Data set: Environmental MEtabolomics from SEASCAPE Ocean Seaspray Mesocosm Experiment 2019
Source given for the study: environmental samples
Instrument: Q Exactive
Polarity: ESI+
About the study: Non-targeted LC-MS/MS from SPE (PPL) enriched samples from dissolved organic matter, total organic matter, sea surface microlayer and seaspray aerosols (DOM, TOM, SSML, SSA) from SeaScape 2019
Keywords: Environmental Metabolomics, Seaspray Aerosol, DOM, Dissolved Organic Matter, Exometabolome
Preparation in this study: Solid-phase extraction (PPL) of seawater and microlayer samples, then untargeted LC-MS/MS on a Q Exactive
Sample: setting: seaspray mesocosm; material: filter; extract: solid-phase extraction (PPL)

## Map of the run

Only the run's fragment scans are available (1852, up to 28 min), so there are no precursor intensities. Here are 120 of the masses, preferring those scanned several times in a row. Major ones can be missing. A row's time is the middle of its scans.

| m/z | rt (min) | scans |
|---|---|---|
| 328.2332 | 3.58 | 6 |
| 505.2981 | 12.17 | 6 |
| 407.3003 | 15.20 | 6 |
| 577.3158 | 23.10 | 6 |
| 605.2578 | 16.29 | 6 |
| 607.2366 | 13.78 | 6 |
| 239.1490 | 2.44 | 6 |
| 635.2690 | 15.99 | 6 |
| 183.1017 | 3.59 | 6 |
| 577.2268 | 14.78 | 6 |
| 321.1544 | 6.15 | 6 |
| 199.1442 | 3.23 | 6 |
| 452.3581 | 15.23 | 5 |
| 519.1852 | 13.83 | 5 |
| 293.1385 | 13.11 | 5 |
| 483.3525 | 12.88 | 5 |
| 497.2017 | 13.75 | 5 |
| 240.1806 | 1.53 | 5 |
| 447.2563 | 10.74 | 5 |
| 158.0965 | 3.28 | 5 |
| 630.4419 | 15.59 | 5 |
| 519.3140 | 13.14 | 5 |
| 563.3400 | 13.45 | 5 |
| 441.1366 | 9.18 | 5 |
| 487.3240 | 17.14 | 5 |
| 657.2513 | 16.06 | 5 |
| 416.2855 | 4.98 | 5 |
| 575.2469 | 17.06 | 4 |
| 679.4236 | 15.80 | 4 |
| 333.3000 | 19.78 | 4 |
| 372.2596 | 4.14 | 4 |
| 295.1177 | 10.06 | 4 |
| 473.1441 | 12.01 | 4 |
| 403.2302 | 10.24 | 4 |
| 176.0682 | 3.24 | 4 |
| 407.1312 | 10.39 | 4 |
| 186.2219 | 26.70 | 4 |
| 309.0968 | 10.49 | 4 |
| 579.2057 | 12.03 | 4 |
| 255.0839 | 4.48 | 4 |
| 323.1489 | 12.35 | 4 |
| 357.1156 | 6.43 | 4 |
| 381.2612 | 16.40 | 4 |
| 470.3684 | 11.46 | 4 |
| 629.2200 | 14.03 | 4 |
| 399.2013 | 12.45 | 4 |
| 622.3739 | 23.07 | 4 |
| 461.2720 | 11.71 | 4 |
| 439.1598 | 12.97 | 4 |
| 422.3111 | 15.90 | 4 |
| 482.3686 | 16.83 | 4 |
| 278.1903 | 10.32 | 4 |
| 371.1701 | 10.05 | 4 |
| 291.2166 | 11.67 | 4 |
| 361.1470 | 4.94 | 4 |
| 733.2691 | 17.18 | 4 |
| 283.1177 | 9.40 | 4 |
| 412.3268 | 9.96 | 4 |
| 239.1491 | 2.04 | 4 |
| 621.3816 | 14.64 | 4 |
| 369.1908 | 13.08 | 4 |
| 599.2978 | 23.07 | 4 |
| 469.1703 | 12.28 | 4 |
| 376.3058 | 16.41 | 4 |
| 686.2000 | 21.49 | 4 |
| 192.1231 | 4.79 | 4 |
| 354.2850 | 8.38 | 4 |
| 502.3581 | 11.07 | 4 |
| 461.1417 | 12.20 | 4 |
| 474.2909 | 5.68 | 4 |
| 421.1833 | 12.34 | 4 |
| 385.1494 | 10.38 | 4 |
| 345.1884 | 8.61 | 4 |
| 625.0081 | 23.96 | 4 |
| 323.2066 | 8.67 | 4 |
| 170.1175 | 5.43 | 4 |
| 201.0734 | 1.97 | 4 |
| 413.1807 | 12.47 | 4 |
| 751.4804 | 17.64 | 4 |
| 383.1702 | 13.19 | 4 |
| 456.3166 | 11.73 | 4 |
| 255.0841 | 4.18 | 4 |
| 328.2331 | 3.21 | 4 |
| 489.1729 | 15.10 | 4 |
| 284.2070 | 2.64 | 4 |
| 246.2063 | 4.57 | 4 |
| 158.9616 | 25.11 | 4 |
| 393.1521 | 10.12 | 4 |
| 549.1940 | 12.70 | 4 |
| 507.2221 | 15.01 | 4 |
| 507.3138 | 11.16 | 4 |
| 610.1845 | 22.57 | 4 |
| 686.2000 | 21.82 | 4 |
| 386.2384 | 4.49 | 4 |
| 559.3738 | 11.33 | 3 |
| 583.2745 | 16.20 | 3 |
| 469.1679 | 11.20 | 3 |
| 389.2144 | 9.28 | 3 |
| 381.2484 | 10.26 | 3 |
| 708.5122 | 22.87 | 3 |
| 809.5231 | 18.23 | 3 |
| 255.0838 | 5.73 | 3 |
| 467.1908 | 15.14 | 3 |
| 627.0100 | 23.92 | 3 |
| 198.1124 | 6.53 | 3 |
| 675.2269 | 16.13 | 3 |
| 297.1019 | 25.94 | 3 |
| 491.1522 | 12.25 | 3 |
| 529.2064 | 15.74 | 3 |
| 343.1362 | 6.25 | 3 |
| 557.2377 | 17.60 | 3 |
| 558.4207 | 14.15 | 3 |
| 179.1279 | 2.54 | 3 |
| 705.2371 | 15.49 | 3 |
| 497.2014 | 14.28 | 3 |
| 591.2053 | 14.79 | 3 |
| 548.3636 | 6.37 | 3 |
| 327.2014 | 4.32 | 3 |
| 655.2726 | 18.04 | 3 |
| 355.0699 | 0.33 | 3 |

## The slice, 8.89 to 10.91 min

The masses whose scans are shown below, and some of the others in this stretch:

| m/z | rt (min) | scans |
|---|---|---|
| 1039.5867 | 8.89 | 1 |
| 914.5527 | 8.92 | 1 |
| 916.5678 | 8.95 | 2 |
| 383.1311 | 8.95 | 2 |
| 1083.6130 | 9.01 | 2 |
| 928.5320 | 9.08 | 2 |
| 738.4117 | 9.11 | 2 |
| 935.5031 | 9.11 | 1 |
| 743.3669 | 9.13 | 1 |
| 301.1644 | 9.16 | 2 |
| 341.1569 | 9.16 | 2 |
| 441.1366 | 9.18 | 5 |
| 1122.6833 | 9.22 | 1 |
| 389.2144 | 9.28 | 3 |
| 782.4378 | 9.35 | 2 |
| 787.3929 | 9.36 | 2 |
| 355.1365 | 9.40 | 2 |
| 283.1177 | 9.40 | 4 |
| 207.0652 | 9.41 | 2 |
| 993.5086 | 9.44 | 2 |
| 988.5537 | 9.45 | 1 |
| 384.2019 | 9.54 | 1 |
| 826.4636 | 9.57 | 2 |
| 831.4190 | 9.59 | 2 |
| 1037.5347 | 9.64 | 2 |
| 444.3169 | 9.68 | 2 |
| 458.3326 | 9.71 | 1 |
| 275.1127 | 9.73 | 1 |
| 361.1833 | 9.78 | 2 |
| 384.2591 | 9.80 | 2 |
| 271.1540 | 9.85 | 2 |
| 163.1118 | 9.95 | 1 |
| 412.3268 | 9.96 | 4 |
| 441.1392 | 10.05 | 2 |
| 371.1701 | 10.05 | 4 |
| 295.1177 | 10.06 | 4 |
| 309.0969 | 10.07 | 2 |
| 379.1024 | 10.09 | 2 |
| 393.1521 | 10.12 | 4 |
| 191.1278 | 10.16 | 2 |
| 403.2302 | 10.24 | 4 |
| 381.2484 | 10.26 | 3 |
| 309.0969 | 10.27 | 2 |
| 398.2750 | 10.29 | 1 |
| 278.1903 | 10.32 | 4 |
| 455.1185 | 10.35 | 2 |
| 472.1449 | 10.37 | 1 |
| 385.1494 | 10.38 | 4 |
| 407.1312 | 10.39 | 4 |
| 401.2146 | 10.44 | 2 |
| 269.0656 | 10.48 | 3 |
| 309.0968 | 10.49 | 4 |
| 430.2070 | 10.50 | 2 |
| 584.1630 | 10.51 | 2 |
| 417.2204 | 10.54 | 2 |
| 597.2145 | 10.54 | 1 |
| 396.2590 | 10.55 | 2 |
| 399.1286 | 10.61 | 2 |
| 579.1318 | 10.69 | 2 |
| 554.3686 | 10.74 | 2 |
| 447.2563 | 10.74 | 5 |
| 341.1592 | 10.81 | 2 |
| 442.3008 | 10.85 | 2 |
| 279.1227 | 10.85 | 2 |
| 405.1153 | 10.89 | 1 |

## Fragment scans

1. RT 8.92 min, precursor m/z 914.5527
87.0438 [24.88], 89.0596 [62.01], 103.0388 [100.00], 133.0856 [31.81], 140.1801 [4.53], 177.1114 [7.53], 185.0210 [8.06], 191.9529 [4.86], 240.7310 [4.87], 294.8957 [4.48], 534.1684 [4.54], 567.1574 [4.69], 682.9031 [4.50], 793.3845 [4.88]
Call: Small ions: 133.0856 C6H13O3+, 103.0388 C4H7O3+, 89.0596 C4H9O2+, 87.0438 C4H7O2+. Commonly read as 133.0856 (polyethylene glycol unit), 89.0596 (polyethylene glycol unit), though other structures fit.

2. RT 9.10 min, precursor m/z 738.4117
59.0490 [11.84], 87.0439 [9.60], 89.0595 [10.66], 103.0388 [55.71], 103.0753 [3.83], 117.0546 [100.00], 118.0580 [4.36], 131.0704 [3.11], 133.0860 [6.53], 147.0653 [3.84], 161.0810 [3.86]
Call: Peaks explained: 117.0546 C5H9O3+, 103.0388 C4H7O3+, 89.0595 C4H9O2+, 59.0490 C3H7O+. Tentatively COC(=O)COCCOCCOCCOCCOCCOCCOCCOCCOCCOCCOCCOCCOCCOCC(=O)O (C31H60O18, [M+NH4]+).
Candidates for C31H60O18 [M+NH4]+, with the chance of each:
COC(=O)COCCOCCOCCOCCOCCOCCOCCOCCOCCOCCOCCOCCOCCOCC(=O)O: 0.54
other: 0.46

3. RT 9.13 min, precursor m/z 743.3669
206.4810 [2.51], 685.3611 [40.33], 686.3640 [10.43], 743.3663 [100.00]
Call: Appears at about the same time as scan 2, and the two masses fit one molecule, C31H60O18, as [M+NH4]+ there and [M+Na]+ here. So this ion is probably C31H60NaO18+.

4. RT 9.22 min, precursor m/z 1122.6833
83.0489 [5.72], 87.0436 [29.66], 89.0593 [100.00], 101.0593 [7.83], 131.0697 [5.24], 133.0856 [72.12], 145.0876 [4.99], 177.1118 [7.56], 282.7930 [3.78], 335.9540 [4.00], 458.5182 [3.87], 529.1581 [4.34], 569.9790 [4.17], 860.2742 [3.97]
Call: Small ions: 133.0856 C6H13O3+, 101.0593 C5H9O2+, 89.0593 C4H9O2+, 87.0436 C4H7O2+, 83.0489 C5H7O+. Commonly read as 133.0856 (polyethylene glycol unit), 89.0593 (polyethylene glycol unit), though other structures fit.

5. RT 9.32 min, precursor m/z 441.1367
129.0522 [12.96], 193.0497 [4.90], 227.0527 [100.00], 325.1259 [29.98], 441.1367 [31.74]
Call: Assigned product ions: 325.1259 C14H22NaO7+, 227.0527 C8H12NaO6+, 193.0497 C10H9O4+, 129.0522 C4H10NaO3+. Ion C18H26NaO11+, likely [M+Na]+ of C18H26O11; structure open. Class: Carboxylic acids and derivatives.

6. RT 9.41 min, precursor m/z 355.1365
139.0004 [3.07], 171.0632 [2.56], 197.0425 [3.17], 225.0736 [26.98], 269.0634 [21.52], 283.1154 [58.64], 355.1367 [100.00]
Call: Assigned product ions: 283.1154 C12H20NaO6+, 269.0634 C10H14NaO7+, 225.0736 C9H14NaO5+, 197.0425 C7H10NaO5+. Ion C15H24NaO8+, likely [M+Na]+ of C15H24O8; structure open. Class: Carboxylic acids and derivatives.

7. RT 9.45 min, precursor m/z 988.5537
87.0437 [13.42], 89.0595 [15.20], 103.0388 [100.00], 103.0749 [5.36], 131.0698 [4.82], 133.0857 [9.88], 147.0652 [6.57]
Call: Small ions: 147.0652 C6H11O4+, 133.0857 C6H13O3+, 103.0388 C4H7O3+, 89.0595 C4H9O2+, 87.0437 C4H7O2+. Commonly read as 89.0595 (polyethylene glycol unit), though other structures fit.

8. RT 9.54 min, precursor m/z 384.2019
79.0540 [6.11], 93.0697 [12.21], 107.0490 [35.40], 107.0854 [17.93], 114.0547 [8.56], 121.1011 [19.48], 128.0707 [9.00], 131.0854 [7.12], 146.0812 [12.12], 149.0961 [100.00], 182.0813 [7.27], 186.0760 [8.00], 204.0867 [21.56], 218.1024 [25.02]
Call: Fragments: 218.1024 C9H16NO5+, 149.0961 C10H13O+, 107.0490 C7H7O+. Composition C19H30NO7+; not identified further.

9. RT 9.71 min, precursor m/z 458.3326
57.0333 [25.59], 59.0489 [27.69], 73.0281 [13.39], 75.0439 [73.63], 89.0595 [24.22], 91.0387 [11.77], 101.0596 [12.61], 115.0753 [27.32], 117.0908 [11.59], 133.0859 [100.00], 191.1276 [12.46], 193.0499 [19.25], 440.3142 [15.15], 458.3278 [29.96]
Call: Fragment formulas: 133.0859 C6H13O3+, 115.0753 C6H11O2+, 75.0439 C3H7O2+, 59.0489 C3H7O+. Ion C21H48NO9+, likely [M+NH4]+ of C21H44O9; structure open.
Candidates for C21H44O9 [M+NH4]+, with the chance of each:
CC(O)COC(C)COCC(COCC(C)OCC(C)O)OCC(C)OCC(C)O: 0.19
CC(CO)OCC(C)OCC(C)OCC(C)OCC(C)OCC(C)OCC(O)CO: 0.11
other: 0.70

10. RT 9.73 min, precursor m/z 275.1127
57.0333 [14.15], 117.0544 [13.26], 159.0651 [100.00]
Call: Ion formula probably C12H19O7+. May be an in-source fragment.

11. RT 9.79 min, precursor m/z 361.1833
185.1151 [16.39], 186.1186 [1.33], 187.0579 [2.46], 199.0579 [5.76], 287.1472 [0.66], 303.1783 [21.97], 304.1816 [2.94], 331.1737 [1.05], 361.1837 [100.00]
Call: Assigned ions: 303.1783 C13H28NaO6+, 199.0579 C7H12NaO5+, 187.0579 C6H12NaO5+, 185.1151 C8H18NaO3+. Ion C15H30NaO8+, likely [M+Na]+ of C15H30O8; structure open.

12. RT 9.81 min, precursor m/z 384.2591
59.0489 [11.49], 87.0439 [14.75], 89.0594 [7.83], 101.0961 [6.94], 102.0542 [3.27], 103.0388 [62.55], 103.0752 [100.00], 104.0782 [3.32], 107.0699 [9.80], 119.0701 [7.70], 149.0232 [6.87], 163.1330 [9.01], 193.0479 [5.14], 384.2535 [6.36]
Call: Fragment formulas: 103.0752 C5H11O2+, 103.0388 C4H7O3+, 87.0439 C4H7O2+. Ion C17H38NO8+, likely [M+NH4]+ of C17H34O8; structure open. Class: Carboxylic acids and derivatives.

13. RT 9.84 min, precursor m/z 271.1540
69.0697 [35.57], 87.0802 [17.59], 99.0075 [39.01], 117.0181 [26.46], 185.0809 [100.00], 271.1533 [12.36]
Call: Fragments: 185.0809 C9H13O4+, 117.0181 C4H5O4+, 99.0075 C4H3O3+, 69.0697 C5H9+. Ion formula probably C14H23O5+.

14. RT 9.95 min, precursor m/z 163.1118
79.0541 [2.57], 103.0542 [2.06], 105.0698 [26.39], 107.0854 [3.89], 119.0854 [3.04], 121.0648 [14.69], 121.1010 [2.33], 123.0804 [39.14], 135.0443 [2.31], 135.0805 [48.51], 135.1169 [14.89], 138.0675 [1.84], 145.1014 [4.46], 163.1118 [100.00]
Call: Assigned ions: 135.1169 C10H15+, 135.0805 C9H11O+, 123.0804 C8H11O+, 105.0698 C8H9+. Composition C11H15O+; not identified further.

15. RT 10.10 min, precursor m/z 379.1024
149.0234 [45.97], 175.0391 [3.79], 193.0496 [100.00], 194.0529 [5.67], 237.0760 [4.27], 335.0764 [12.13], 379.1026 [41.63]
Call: Assigned product ions: 193.0496 C10H9O4+, 149.0234 C8H5O3+. Ion formula probably C18H19O9+.

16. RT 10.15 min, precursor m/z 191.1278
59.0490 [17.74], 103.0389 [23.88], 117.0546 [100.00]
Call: Assigned product ions: 117.0546 C5H9O3+, 103.0389 C4H7O3+, 59.0490 C3H7O+. Ion C9H19O4+, likely [M+H]+ of C9H18O4; structure open.

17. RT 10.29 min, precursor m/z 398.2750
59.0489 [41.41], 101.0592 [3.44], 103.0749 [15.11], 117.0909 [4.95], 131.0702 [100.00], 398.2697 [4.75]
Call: Ion C18H40NO8+, likely [M+NH4]+ of C18H36O8; structure open. Class: Organooxygen compounds.
Candidates for C18H36O8 [M+NH4]+, with the chance of each:
CC(O)COC(C)COC(C)COC(C)COC(C)COC(C)C(=O)O (in silico): 0.20
CC(O)COC(C)COC(C)COC(C)C(=O)OC(C)COC(C)CO: 0.03
other: 0.77

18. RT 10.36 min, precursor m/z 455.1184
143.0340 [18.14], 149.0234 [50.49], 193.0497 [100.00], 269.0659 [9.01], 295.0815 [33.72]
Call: Assigned ions: 295.0815 C14H15O7+, 193.0497 C10H9O4+, 149.0234 C8H5O3+, 143.0340 C6H7O4+. Ion C20H23O12+, likely [M+H]+ of C20H22O12; structure open.

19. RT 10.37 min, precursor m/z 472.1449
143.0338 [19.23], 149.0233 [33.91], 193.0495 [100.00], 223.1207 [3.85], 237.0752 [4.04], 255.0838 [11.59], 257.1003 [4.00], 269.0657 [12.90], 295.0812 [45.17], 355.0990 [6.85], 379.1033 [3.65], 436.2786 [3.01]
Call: Appears at about the same time as scan 18, and the two masses fit one molecule, C20H22O12, as [M+H]+ there and [M+NH4]+ here. So this ion is probably C20H26NO12+.

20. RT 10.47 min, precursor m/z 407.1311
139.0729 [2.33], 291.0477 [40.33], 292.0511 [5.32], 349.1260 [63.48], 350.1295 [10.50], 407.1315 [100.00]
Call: Peaks explained: 349.1260 C16H22NaO7+, 291.0477 C12H12NaO7+. Ion C18H24NaO9+, likely [M+Na]+ of C18H24O9; structure open.

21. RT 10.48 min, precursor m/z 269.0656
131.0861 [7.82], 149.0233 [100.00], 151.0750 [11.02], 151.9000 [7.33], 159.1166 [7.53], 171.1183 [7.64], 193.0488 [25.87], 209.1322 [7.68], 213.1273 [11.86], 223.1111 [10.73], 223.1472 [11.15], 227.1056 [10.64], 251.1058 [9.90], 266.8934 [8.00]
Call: Peaks explained: 193.0488 C10H9O4+, 151.0750 C9H11O2+, 149.0233 C8H5O3+. Ion formula probably C12H13O7+.

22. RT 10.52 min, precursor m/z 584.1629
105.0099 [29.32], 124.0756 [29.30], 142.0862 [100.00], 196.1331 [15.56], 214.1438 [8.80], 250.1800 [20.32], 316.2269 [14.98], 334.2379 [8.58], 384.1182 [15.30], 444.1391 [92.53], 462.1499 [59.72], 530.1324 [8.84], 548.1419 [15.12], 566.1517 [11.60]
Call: Neutral losses: H2O to 566.1517, 2 H2O to 548.1419. Small ions: 142.0862 C7H12NO2+, 124.0756 C7H10NO+.

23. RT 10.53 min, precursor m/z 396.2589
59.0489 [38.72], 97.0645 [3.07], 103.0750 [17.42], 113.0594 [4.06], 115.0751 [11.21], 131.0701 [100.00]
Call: Assigned ions: 131.0701 C6H11O3+, 115.0751 C6H11O2+, 103.0750 C5H11O2+, 59.0489 C3H7O+. Ion C18H38NO8+, likely [M+NH4]+ of C18H34O8; structure open.

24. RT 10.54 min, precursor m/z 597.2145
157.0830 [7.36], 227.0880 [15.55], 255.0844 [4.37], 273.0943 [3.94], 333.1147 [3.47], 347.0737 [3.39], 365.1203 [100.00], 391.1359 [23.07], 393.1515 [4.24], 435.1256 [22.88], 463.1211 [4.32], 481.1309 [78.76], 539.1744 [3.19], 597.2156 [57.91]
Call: Not annotated.

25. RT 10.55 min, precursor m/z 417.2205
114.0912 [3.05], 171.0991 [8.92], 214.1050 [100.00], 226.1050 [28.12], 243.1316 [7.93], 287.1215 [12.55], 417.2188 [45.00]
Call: Fragment formulas: 287.1215 C10H20N2NaO6+, 226.1050 C9H17NNaO4+, 214.1050 C8H17NNaO4+, 171.0991 C7H16NaO3+. Ion formula probably C17H34N2NaO8+.

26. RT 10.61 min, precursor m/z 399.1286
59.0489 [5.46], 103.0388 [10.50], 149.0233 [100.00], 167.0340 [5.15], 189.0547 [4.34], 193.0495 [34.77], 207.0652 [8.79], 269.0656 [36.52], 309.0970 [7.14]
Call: Peaks explained: 269.0656 C12H13O7+, 193.0495 C10H9O4+, 149.0233 C8H5O3+. Composition C18H23O10+; not identified further.

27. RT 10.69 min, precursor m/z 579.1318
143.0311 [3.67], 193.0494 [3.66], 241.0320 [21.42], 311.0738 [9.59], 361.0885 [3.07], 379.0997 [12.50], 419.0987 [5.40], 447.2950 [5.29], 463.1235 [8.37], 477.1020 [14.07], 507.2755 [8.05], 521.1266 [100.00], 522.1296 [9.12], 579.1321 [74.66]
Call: Assigned ions: 521.1266 C22H26NaO13+, 477.1020 C22H21O12+, 463.1235 C22H23O11+, 379.0997 C16H20NaO9+, 311.0738 C12H16NaO8+, 241.0320 C8H10NaO7+. Ion formula probably C24H28NaO15+.

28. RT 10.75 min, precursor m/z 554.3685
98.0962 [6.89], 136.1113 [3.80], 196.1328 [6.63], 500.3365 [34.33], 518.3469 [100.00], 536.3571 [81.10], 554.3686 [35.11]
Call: Peaks explained: 536.3571 C30H50NO7+, 518.3469 C30H48NO6+, 500.3365 C30H46NO5+. Ion formula probably C30H52NO8+.

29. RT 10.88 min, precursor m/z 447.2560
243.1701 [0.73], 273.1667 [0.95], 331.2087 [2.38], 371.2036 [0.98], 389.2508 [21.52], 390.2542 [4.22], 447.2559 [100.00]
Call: Ion C20H40NaO9+, likely [M+Na]+ of C20H40O9; structure open. Class: Carboxylic acids and derivatives.
Candidates for C20H40O9 [M+Na]+, with the chance of each:
CC(O)COC(C)COC(C)COC(C)COC(C)COC(C)COCC(=O)O (in silico): 0.13
CC(CO)OCC(C)OCC(C)OCC(C)OCC(C)OCC(C)OCC(=O)O (in silico): 0.05
O=C(O)COCCCOCCCOCCCOCCCOCCCOCCCO (in silico): 0.03
other: 0.79

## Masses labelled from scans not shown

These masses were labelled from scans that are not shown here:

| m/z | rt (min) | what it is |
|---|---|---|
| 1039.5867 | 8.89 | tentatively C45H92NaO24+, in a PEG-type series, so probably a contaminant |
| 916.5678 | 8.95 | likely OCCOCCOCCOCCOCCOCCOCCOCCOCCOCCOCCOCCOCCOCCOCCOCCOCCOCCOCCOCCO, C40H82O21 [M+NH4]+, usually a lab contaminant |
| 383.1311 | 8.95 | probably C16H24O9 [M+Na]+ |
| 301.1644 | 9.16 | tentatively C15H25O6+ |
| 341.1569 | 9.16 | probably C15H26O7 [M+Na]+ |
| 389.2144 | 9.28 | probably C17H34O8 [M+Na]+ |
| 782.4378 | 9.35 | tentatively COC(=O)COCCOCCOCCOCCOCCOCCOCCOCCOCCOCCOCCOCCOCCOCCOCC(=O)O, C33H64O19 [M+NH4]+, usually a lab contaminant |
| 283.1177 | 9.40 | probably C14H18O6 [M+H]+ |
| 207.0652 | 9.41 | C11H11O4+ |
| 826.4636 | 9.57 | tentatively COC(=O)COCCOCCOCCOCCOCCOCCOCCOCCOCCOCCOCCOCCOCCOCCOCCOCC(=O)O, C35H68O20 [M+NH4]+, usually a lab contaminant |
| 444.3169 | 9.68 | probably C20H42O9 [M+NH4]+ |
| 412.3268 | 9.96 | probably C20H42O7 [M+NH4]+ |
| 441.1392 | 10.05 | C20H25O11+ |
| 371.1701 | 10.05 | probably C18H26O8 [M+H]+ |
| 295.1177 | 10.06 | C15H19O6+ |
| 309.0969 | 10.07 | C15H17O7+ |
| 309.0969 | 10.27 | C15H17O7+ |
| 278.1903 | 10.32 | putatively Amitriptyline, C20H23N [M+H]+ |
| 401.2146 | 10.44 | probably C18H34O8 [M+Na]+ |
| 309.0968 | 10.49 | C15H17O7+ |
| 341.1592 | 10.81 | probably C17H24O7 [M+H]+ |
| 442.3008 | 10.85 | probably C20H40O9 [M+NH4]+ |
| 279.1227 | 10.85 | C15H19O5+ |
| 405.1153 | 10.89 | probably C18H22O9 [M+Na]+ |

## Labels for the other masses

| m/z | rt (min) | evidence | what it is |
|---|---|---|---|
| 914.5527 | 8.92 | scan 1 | unknown |
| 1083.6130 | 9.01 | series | likely a PEG-type polymer or detergent, in a series 44.026 Da apart in neutral mass |
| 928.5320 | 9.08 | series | likely a PEG-type polymer or detergent, in a series 44.026 Da apart in neutral mass |
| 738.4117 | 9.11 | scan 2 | tentatively COC(=O)COCCOCCOCCOCCOCCOCCOCCOCCOCCOCCOCCOCCOCCOCC(=O)O, C31H60O18 [M+NH4]+, usually a lab contaminant |
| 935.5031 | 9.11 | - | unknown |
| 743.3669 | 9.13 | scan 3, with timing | probably [M+Na]+ of the molecule that gives 738.4117 (C31H60O18), usually a lab contaminant |
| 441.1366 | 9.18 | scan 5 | probably C18H26O11 [M+Na]+ |
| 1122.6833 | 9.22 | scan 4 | unknown |
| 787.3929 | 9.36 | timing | probably [M+Na]+ of the molecule that gives 782.4378 (C33H64O19), usually a lab contaminant |
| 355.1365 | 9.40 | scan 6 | probably C15H24O8 [M+Na]+ |
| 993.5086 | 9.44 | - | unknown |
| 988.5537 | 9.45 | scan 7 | unknown |
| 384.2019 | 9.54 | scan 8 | C19H30NO7+ |
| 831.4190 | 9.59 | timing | probably [M+Na]+ of the molecule that gives 826.4636 (C35H68O20), usually a lab contaminant |
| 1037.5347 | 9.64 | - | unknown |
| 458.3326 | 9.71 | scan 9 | probably C21H44O9 [M+NH4]+ |
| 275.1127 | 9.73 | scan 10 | tentatively C12H19O7+ |
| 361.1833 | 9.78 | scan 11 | probably C15H30O8 [M+Na]+ |
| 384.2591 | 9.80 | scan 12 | probably C17H34O8 [M+NH4]+ |
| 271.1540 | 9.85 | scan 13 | tentatively C14H23O5+ |
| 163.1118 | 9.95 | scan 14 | C11H15O+ |
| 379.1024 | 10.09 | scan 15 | tentatively C18H19O9+ |
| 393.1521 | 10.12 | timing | probably [M+Na]+ of the molecule that gives 371.1701 (C18H26O8) |
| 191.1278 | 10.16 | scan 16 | probably C9H18O4 [M+H]+ |
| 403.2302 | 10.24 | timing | probably [M+Na]+ of the molecule that gives 398.2750 (C18H36O8) |
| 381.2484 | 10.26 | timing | probably [M+H]+ of the molecule that gives 398.2750 (C18H36O8) |
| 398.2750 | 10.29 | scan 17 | probably C18H36O8 [M+NH4]+ |
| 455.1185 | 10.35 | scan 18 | probably C20H22O12 [M+H]+ |
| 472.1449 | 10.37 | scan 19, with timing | probably [M+NH4]+ of the molecule that gives 455.1185 (C20H22O12) |
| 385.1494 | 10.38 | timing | probably [M+H]+ of the molecule that gives 407.1312 (C18H24O9) |
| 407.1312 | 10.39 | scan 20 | probably C18H24O9 [M+Na]+ |
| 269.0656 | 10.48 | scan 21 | tentatively C12H13O7+ |
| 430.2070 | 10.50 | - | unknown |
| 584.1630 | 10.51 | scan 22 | unknown |
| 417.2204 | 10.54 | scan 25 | tentatively C17H34N2NaO8+ |
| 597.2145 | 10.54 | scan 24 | unknown |
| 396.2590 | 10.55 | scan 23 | probably C18H34O8 [M+NH4]+ |
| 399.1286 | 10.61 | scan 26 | C18H23O10+ |
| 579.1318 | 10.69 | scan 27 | tentatively C24H28NaO15+ |
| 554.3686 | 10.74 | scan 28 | tentatively C30H52NO8+ |
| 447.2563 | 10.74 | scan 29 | probably C20H40O9 [M+Na]+ |

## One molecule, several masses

- At 9.11 min, 2 masses probably come from one molecule, tentatively COC(=O)COCCOCCOCCOCCOCCOCCOCCOCCOCCOCCOCCOCCOCCOCC(=O)O (C31H60O18), usually a lab contaminant: 738.4117 [M+NH4]+ and 743.3669 [M+Na]+.
- At 9.35 min, 2 masses probably come from one molecule, tentatively COC(=O)COCCOCCOCCOCCOCCOCCOCCOCCOCCOCCOCCOCCOCCOCCOCC(=O)O (C33H64O19), usually a lab contaminant: 782.4378 [M+NH4]+ and 787.3929 [M+Na]+.
- At 9.57 min, 2 masses probably come from one molecule, tentatively COC(=O)COCCOCCOCCOCCOCCOCCOCCOCCOCCOCCOCCOCCOCCOCCOCCOCC(=O)O (C35H68O20), usually a lab contaminant: 826.4636 [M+NH4]+ and 831.4190 [M+Na]+.
- At 10.05 min, 2 masses probably come from one molecule, C18H26O8: 371.1701 [M+H]+ and 393.1521 [M+Na]+.
- At 10.29 min, 3 masses probably come from one molecule, C18H36O8: 398.2750 [M+NH4]+, 381.2484 [M+H]+ and 403.2302 [M+Na]+.
- At 10.35 min, 2 masses probably come from one molecule, C20H22O12: 455.1185 [M+H]+ and 472.1449 [M+NH4]+.
- At 10.39 min, 2 masses probably come from one molecule, C18H24O9: 407.1312 [M+Na]+ and 385.1494 [M+H]+.